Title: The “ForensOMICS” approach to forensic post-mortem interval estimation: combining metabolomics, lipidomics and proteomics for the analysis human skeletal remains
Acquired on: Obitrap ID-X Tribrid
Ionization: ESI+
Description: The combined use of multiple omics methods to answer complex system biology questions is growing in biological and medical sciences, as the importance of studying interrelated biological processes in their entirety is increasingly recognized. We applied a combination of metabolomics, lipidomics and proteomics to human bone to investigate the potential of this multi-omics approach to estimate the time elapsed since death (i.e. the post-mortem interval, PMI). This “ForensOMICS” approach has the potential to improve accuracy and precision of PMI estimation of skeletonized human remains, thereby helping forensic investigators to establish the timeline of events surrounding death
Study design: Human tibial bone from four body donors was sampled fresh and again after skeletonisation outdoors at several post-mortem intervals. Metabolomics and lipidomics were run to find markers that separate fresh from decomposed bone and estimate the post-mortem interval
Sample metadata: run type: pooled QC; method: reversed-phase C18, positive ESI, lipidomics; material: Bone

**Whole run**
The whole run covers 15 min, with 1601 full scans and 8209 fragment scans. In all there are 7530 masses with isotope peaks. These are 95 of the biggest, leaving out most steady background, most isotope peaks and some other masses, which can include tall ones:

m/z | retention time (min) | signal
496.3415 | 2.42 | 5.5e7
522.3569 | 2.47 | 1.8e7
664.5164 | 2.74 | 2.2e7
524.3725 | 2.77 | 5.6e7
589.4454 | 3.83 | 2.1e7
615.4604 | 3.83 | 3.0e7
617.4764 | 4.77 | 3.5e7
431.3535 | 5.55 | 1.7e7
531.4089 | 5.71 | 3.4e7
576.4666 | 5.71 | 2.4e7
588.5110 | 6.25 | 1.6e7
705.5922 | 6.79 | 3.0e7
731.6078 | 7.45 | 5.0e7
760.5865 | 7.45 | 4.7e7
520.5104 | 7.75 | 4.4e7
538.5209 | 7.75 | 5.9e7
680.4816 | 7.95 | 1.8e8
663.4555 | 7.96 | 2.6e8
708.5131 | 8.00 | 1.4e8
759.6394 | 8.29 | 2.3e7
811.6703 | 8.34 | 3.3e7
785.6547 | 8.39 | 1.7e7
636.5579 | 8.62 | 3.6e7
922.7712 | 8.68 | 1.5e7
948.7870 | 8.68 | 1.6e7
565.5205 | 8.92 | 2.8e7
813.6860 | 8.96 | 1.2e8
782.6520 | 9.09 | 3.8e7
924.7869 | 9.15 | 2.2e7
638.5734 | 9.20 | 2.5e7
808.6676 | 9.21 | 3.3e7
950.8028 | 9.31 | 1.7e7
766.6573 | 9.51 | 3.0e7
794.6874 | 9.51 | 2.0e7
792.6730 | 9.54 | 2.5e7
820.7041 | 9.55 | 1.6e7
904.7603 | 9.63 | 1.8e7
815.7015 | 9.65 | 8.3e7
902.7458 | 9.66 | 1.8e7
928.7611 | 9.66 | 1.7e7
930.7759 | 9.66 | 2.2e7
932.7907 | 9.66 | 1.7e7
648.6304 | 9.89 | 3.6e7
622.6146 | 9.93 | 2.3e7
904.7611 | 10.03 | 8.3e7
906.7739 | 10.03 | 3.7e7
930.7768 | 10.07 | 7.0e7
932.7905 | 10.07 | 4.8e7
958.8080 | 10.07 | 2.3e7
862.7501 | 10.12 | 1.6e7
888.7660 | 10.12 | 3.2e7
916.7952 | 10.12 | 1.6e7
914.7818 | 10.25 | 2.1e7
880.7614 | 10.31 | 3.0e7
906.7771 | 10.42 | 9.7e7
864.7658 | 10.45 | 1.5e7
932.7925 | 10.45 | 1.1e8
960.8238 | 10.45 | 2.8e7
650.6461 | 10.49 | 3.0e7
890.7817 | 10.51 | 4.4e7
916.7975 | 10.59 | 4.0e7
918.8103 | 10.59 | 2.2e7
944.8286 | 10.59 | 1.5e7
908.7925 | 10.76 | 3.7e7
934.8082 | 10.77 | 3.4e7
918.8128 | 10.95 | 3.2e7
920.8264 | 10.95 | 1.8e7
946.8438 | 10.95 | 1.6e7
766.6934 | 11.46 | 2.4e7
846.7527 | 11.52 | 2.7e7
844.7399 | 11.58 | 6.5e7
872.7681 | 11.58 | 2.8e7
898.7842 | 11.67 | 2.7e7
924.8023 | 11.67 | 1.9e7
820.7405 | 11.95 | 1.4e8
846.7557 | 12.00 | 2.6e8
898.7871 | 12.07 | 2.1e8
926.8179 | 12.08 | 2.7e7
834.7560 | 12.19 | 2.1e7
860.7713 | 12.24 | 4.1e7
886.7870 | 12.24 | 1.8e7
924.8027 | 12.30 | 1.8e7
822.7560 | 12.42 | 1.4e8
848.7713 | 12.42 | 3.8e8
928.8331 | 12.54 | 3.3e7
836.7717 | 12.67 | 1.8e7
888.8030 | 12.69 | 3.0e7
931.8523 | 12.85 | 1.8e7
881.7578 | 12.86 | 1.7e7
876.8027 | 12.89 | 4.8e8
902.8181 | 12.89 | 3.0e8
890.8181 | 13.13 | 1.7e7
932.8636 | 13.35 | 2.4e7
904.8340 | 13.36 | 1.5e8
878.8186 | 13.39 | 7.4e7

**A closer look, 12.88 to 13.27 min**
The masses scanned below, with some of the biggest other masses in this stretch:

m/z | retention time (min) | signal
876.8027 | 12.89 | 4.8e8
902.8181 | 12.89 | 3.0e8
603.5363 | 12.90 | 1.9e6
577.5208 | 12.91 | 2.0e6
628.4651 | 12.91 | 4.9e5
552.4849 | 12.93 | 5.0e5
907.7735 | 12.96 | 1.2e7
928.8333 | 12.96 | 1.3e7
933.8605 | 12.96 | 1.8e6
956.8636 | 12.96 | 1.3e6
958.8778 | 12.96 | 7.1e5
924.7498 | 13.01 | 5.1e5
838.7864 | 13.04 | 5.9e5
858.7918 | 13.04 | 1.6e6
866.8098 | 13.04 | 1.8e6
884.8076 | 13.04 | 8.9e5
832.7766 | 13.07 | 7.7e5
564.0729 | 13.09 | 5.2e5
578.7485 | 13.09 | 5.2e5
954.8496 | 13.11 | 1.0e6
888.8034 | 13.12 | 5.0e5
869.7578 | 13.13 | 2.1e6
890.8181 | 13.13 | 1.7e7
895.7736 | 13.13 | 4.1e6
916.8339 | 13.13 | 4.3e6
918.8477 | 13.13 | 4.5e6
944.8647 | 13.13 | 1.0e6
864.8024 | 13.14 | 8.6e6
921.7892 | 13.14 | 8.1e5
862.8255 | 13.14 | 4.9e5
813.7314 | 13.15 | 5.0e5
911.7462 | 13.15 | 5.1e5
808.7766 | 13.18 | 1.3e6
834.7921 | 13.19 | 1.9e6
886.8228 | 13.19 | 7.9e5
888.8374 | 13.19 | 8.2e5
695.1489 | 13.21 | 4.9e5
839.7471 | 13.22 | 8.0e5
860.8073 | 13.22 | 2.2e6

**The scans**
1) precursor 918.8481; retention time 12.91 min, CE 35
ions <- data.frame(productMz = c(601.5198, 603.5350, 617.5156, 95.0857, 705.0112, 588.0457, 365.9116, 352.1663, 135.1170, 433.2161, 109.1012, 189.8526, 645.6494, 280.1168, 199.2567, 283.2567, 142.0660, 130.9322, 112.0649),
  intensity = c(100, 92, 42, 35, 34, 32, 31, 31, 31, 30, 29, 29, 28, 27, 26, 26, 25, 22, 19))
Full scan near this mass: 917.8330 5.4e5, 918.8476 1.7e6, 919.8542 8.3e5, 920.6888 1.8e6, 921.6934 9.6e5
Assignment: Best ion formula, uncertain: C58H112NO6+. Some main peaks are unassigned, so the spectrum may be mixed.

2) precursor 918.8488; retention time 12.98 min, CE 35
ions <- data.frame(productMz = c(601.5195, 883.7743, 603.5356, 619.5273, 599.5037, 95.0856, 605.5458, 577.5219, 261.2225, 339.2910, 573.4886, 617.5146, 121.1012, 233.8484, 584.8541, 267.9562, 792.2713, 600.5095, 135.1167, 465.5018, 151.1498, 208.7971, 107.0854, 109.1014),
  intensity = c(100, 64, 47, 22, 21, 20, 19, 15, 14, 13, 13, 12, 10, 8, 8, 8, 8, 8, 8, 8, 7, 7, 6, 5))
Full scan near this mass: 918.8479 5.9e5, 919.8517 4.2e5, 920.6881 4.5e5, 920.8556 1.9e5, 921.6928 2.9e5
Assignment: Best ion formula, uncertain: C58H112NO6+. Some main peaks are unassigned, so the spectrum may be mixed.

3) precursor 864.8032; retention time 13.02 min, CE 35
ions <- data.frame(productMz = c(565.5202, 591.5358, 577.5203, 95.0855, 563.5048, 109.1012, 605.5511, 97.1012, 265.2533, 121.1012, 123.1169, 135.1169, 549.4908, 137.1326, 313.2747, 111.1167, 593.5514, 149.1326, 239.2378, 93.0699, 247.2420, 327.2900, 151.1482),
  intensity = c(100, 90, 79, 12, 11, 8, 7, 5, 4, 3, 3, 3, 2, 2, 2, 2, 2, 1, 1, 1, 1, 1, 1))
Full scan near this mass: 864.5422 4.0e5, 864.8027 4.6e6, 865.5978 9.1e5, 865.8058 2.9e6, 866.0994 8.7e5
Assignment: triacylglycerol; TG 51:1; C54H102O6; [M+NH4]+.
Peaks: m/z 605.5511 C39H73O4+ | m/z 591.5358 C38H71O4+ | m/z 577.5203 C37H69O4+ | m/z 565.5202 C36H69O4+ | m/z 563.5048 C36H67O4+ | m/z 109.1012 C8H13+ | m/z 97.1012 C7H13+ | m/z 95.0855 C7H11+

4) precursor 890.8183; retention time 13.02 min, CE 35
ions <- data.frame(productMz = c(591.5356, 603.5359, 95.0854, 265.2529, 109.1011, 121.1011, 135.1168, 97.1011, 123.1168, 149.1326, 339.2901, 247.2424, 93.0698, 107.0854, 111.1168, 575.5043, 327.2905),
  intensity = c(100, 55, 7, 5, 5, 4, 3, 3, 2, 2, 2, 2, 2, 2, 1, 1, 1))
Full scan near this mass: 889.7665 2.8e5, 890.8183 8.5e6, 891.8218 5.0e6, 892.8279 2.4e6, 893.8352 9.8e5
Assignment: Lipid: TG 53:2 (C56H104O6, [M+NH4]+).
Peaks: m/z 603.5359 C39H71O4+ | m/z 591.5356 C38H71O4+ | m/z 265.2529 C18H33O+ | m/z 109.1011 C8H13+ | m/z 95.0854 C7H11+

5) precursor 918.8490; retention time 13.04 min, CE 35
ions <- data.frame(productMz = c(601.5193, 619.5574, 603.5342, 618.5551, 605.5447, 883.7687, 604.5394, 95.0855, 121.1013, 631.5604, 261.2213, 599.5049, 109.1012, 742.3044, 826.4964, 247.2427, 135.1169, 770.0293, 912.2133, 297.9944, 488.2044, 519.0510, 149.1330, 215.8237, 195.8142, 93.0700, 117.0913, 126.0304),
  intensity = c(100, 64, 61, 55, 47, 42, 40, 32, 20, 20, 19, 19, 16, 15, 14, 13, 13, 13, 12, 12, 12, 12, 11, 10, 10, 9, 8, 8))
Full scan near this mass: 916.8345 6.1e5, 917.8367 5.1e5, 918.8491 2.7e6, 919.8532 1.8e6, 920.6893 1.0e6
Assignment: The ion is C58H112NO6+.

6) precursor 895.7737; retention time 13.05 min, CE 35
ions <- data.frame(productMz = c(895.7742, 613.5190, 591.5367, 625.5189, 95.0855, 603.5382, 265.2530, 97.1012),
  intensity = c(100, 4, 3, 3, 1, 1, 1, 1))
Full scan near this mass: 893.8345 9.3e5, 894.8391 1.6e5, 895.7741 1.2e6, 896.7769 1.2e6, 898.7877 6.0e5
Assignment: Elutes with scan 4, and the two masses fit one molecule, C56H104O6, as [M+NH4]+ there and [M+Na]+ here. That would make the ion C56H104NaO6+.
Peaks: m/z 895.7742 C56H104NaO6+ precursor | m/z 625.5189 C39H70NaO4+ | m/z 591.5367 C38H71O4+ | m/z 265.2530 C18H33O+ | m/z 97.1012 C7H13+ | m/z 95.0855 C7H11+

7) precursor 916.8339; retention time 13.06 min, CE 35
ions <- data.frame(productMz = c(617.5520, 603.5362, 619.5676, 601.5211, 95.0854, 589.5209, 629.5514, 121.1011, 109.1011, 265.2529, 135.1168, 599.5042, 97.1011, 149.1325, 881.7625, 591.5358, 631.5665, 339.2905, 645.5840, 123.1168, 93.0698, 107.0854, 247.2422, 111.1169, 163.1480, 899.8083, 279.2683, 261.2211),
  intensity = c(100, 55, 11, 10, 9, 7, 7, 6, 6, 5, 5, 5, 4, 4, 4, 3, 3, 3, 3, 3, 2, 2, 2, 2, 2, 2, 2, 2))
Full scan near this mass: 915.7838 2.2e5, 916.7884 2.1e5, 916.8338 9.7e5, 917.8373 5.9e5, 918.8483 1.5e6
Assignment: triacylglycerol; TG 55:3; C58H106O6; [M+NH4]+.
Peaks: m/z 629.5514 C41H73O4+ | m/z 619.5676 C40H75O4+ | m/z 617.5520 C40H73O4+ | m/z 603.5362 C39H71O4+ | m/z 601.5211 C39H69O4+ | m/z 589.5209 C38H69O4+ | m/z 265.2529 C18H33O+ | m/z 135.1168 C10H15+ | m/z 121.1011 C9H13+ | m/z 109.1011 C8H13+ | m/z 95.0854 C7H11+

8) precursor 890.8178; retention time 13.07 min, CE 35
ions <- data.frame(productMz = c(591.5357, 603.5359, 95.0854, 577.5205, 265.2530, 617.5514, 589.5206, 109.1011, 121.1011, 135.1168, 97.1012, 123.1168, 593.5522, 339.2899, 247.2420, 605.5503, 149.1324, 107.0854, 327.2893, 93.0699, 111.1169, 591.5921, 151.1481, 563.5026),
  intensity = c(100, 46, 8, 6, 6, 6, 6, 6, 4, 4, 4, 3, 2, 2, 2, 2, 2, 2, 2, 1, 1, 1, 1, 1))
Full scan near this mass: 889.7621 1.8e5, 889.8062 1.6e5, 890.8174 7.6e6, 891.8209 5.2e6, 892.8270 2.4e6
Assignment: [M+NH4]+ of TG 53:2, C56H104O6 (rule-based lipid annotation).
Peaks: m/z 617.5514 C40H73O4+ | m/z 603.5359 C39H71O4+ | m/z 591.5357 C38H71O4+ | m/z 589.5206 C38H69O4+ | m/z 577.5205 C37H69O4+ | m/z 265.2530 C18H33O+ | m/z 135.1168 C10H15+ | m/z 121.1011 C9H13+ | m/z 109.1011 C8H13+ | m/z 95.0854 C7H11+

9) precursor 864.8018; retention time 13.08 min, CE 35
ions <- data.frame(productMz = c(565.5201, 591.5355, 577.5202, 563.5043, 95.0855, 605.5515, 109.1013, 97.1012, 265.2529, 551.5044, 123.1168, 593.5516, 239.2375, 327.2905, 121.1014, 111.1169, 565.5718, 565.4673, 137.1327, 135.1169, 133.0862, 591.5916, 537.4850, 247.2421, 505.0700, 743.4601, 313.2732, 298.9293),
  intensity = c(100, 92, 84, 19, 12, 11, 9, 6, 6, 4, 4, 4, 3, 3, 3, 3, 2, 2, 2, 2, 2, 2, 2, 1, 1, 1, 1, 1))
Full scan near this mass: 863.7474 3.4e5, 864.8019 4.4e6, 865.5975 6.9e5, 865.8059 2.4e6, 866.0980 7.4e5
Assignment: Lipid: TG 51:1 (C54H102O6, [M+NH4]+).
Peaks: m/z 605.5515 C39H73O4+ | m/z 591.5355 C38H71O4+ | m/z 577.5202 C37H69O4+ | m/z 565.5201 C36H69O4+ | m/z 563.5043 C36H67O4+ | m/z 551.5044 C35H67O4+ | m/z 265.2529 C18H33O+ | m/z 109.1013 C8H13+ | m/z 97.1012 C7H13+ | m/z 95.0855 C7H11+

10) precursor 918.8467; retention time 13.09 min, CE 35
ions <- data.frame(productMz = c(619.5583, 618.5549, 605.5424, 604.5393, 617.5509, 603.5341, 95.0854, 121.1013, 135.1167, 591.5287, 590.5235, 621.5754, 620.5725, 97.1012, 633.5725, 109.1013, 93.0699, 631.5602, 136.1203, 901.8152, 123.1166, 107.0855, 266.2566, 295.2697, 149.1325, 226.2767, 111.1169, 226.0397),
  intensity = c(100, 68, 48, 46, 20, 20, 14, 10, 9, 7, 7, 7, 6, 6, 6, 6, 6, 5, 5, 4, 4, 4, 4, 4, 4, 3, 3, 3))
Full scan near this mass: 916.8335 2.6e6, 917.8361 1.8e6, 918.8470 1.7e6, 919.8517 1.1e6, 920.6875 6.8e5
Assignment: The ion is C58H112NO6+.

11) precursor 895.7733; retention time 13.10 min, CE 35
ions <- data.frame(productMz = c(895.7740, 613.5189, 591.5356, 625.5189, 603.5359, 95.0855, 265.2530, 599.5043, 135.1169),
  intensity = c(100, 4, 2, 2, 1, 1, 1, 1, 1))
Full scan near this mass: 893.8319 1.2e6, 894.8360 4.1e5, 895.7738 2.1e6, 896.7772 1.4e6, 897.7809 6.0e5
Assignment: Appears at about the same time as scan 4, and together they fit one molecule, C56H104O6, as [M+NH4]+ there and [M+Na]+ here. That would make the ion C56H104NaO6+.
Peaks: m/z 895.7740 C56H104NaO6+ precursor | m/z 625.5189 C39H70NaO4+ | m/z 603.5359 C39H71O4+ | m/z 599.5043 C39H67O4+ | m/z 591.5356 C38H71O4+ | m/z 265.2530 C18H33O+ | m/z 135.1169 C10H15+ | m/z 95.0855 C7H11+

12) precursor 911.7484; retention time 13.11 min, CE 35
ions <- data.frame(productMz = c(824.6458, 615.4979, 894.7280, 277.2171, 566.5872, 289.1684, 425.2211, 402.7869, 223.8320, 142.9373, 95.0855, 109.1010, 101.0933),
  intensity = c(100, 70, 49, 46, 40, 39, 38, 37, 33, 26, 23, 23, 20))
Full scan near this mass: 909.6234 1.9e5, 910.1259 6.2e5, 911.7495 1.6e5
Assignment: Comes out with scan 4, and together they fit one molecule, C56H104O6, as [M+NH4]+ there and [M+K]+ here. So this ion is probably C56H104KO6+.

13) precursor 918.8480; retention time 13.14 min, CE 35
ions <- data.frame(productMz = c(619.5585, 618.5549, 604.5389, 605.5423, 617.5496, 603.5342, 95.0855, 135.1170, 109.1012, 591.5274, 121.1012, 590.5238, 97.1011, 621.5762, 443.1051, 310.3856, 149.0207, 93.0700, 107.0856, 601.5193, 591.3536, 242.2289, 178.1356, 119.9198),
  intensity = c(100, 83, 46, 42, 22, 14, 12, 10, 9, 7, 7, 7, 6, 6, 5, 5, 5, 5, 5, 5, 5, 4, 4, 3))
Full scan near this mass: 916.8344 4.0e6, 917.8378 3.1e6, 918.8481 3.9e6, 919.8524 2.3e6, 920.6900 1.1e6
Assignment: The ion is C58H112NO6+.

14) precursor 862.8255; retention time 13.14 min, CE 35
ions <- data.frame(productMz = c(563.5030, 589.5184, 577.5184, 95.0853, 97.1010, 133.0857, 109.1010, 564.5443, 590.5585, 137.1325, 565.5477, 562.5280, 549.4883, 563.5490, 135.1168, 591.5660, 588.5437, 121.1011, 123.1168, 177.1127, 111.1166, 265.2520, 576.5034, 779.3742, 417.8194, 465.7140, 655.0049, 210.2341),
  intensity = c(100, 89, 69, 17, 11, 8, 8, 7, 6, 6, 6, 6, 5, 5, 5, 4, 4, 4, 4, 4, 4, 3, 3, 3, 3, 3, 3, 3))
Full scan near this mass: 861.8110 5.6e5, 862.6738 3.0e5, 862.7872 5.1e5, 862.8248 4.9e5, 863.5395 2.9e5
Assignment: Best ion formula, uncertain: C55H108NO5+. The spectrum may be mixed.
Peaks: m/z 577.5184 C37H69O4+ | m/z 563.5030 C36H67O4+ | m/z 549.4883 C35H65O4+ | m/z 137.1325 C10H17+ | m/z 135.1168 C10H15+ | m/z 109.1010 C8H13+ | m/z 97.1010 C7H13+ | m/z 95.0853 C7H11+

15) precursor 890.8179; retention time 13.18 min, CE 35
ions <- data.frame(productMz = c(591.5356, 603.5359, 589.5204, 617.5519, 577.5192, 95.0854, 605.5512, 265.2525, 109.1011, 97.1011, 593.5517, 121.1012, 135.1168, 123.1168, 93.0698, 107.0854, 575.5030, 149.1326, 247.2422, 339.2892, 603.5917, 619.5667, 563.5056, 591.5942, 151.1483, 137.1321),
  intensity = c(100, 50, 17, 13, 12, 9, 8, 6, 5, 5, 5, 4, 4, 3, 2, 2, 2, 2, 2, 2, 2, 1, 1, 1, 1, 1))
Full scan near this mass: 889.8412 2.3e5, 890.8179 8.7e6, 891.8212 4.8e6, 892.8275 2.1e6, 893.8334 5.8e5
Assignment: Level 3: TG 53:2 | C56H104O6 | [M+NH4]+.
Peaks: m/z 617.5519 C40H73O4+ | m/z 605.5512 C39H73O4+ | m/z 603.5359 C39H71O4+ | m/z 593.5517 C38H73O4+ | m/z 591.5356 C38H71O4+ | m/z 589.5204 C38H69O4+ | m/z 577.5192 C37H69O4+ | m/z 265.2525 C18H33O+ | m/z 135.1168 C10H15+ | m/z 121.1012 C9H13+ | m/z 109.1011 C8H13+ | m/z 97.1011 C7H13+ | m/z 95.0854 C7H11+

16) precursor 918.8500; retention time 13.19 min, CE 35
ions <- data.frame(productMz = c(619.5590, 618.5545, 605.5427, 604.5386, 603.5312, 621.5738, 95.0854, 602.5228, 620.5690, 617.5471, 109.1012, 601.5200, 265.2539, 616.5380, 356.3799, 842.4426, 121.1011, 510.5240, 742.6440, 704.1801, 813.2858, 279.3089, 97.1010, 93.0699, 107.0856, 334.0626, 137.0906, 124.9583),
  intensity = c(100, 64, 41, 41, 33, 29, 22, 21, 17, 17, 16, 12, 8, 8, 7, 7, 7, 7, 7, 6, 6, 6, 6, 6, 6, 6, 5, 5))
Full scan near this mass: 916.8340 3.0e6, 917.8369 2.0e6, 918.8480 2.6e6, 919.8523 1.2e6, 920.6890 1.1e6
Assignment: The ion is C58H112NO6+.

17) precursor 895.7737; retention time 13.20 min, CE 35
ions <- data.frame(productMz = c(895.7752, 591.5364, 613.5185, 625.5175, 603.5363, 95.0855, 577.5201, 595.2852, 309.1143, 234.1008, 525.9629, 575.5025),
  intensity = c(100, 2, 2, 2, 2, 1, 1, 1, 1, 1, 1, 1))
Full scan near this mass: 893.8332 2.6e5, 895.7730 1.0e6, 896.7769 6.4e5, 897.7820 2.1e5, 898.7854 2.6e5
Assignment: Appears at about the same time as scan 4, and together they fit one molecule, C56H104O6, as [M+NH4]+ there and [M+Na]+ here. That would make the ion C56H104NaO6+.
Peaks: m/z 895.7752 C56H104NaO6+ precursor | m/z 625.5175 C39H70NaO4+ | m/z 603.5363 C39H71O4+ | m/z 591.5364 C38H71O4+ | m/z 577.5201 C37H69O4+ | m/z 95.0855 C7H11+

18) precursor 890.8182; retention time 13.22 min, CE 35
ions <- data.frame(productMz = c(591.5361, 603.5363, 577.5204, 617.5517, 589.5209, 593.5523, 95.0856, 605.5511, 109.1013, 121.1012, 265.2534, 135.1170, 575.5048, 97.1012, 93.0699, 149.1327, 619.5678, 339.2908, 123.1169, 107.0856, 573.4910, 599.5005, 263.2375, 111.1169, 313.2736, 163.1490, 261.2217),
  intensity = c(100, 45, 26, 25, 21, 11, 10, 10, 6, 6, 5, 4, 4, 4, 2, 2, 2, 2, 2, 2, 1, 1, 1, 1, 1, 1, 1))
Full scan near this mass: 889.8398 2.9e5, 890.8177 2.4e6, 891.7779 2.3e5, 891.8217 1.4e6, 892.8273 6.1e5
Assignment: Lipid: TG 53:2 (C56H104O6, [M+NH4]+).
Peaks: m/z 617.5517 C40H73O4+ | m/z 605.5511 C39H73O4+ | m/z 603.5363 C39H71O4+ | m/z 593.5523 C38H73O4+ | m/z 591.5361 C38H71O4+ | m/z 589.5209 C38H69O4+ | m/z 577.5204 C37H69O4+ | m/z 265.2534 C18H33O+ | m/z 135.1170 C10H15+ | m/z 121.1012 C9H13+ | m/z 109.1013 C8H13+ | m/z 95.0856 C7H11+

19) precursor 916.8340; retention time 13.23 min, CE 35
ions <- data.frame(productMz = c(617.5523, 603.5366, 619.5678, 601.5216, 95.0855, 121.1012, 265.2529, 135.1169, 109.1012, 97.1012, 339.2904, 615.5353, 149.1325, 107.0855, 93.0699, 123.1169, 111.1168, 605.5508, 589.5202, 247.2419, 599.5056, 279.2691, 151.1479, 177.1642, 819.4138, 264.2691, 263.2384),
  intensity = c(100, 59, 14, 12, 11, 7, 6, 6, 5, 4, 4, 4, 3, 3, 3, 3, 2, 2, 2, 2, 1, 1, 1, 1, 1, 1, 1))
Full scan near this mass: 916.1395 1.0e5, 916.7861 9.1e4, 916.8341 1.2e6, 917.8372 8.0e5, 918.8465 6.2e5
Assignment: [M+NH4]+ of TG 55:3, C58H106O6 (rule-based lipid annotation).
Peaks: m/z 619.5678 C40H75O4+ | m/z 617.5523 C40H73O4+ | m/z 603.5366 C39H71O4+ | m/z 601.5216 C39H69O4+ | m/z 339.2904 C21H39O3+ | m/z 265.2529 C18H33O+ | m/z 135.1169 C10H15+ | m/z 121.1012 C9H13+ | m/z 109.1012 C8H13+ | m/z 97.1012 C7H13+ | m/z 95.0855 C7H11+

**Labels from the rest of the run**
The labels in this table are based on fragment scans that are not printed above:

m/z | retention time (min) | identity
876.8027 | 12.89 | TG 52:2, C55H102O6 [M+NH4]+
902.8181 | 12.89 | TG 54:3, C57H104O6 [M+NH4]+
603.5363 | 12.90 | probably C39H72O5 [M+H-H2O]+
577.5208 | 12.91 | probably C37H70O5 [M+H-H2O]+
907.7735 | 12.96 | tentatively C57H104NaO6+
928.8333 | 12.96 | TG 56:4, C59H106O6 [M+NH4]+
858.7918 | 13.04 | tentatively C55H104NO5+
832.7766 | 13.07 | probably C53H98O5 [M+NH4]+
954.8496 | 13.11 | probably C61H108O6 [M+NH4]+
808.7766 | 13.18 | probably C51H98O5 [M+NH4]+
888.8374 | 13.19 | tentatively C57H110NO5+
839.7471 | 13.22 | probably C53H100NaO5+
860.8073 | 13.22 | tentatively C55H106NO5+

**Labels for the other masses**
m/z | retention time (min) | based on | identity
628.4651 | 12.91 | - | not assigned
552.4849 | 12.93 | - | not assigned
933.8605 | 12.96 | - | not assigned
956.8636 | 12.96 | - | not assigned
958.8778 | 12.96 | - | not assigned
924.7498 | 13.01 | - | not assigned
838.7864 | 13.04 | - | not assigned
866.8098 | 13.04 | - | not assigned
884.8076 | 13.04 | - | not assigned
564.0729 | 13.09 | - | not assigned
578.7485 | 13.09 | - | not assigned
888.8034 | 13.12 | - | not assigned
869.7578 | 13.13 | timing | probably [M+Na]+ of the molecule that gives 864.8024 (TG 51:1)
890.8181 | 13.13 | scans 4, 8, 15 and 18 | TG 53:2, C56H104O6 [M+NH4]+
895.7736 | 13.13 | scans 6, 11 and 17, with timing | probably [M+Na]+ of the molecule that gives 890.8181 (TG 53:2)
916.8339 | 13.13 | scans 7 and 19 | TG 55:3, C58H106O6 [M+NH4]+
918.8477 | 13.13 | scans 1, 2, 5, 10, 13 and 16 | tentatively C58H112NO6+ (the spectrum may be mixed)
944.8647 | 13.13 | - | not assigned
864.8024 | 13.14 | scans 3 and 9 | TG 51:1, C54H102O6 [M+NH4]+
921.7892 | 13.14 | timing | probably [M+Na]+ of the molecule that gives 916.8339 (TG 55:3)
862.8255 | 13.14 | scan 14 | tentatively C55H108NO5+ (the spectrum may be mixed)
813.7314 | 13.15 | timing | probably [M+Na]+ of the molecule that gives 808.7766 (C51H98O5)
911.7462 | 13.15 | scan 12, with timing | probably [M+K]+ of the molecule that gives 890.8181 (TG 53:2)
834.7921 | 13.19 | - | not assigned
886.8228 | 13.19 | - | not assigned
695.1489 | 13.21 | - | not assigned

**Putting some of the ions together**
- At 13.13 min, 3 masses probably come from one molecule, TG 53:2 (C56H104O6): 890.8181 [M+NH4]+, 895.7736 [M+Na]+ and 911.7462 [M+K]+.
- At 13.13 min, 2 masses probably come from one molecule, TG 55:3 (C58H106O6): 916.8339 [M+NH4]+ and 921.7892 [M+Na]+.
- At 13.14 min, 2 masses probably come from one molecule, TG 51:1 (C54H102O6): 864.8024 [M+NH4]+ and 869.7578 [M+Na]+.
- At 13.18 min, 2 masses probably come from one molecule, C51H98O5: 808.7766 [M+NH4]+ and 813.7314 [M+Na]+.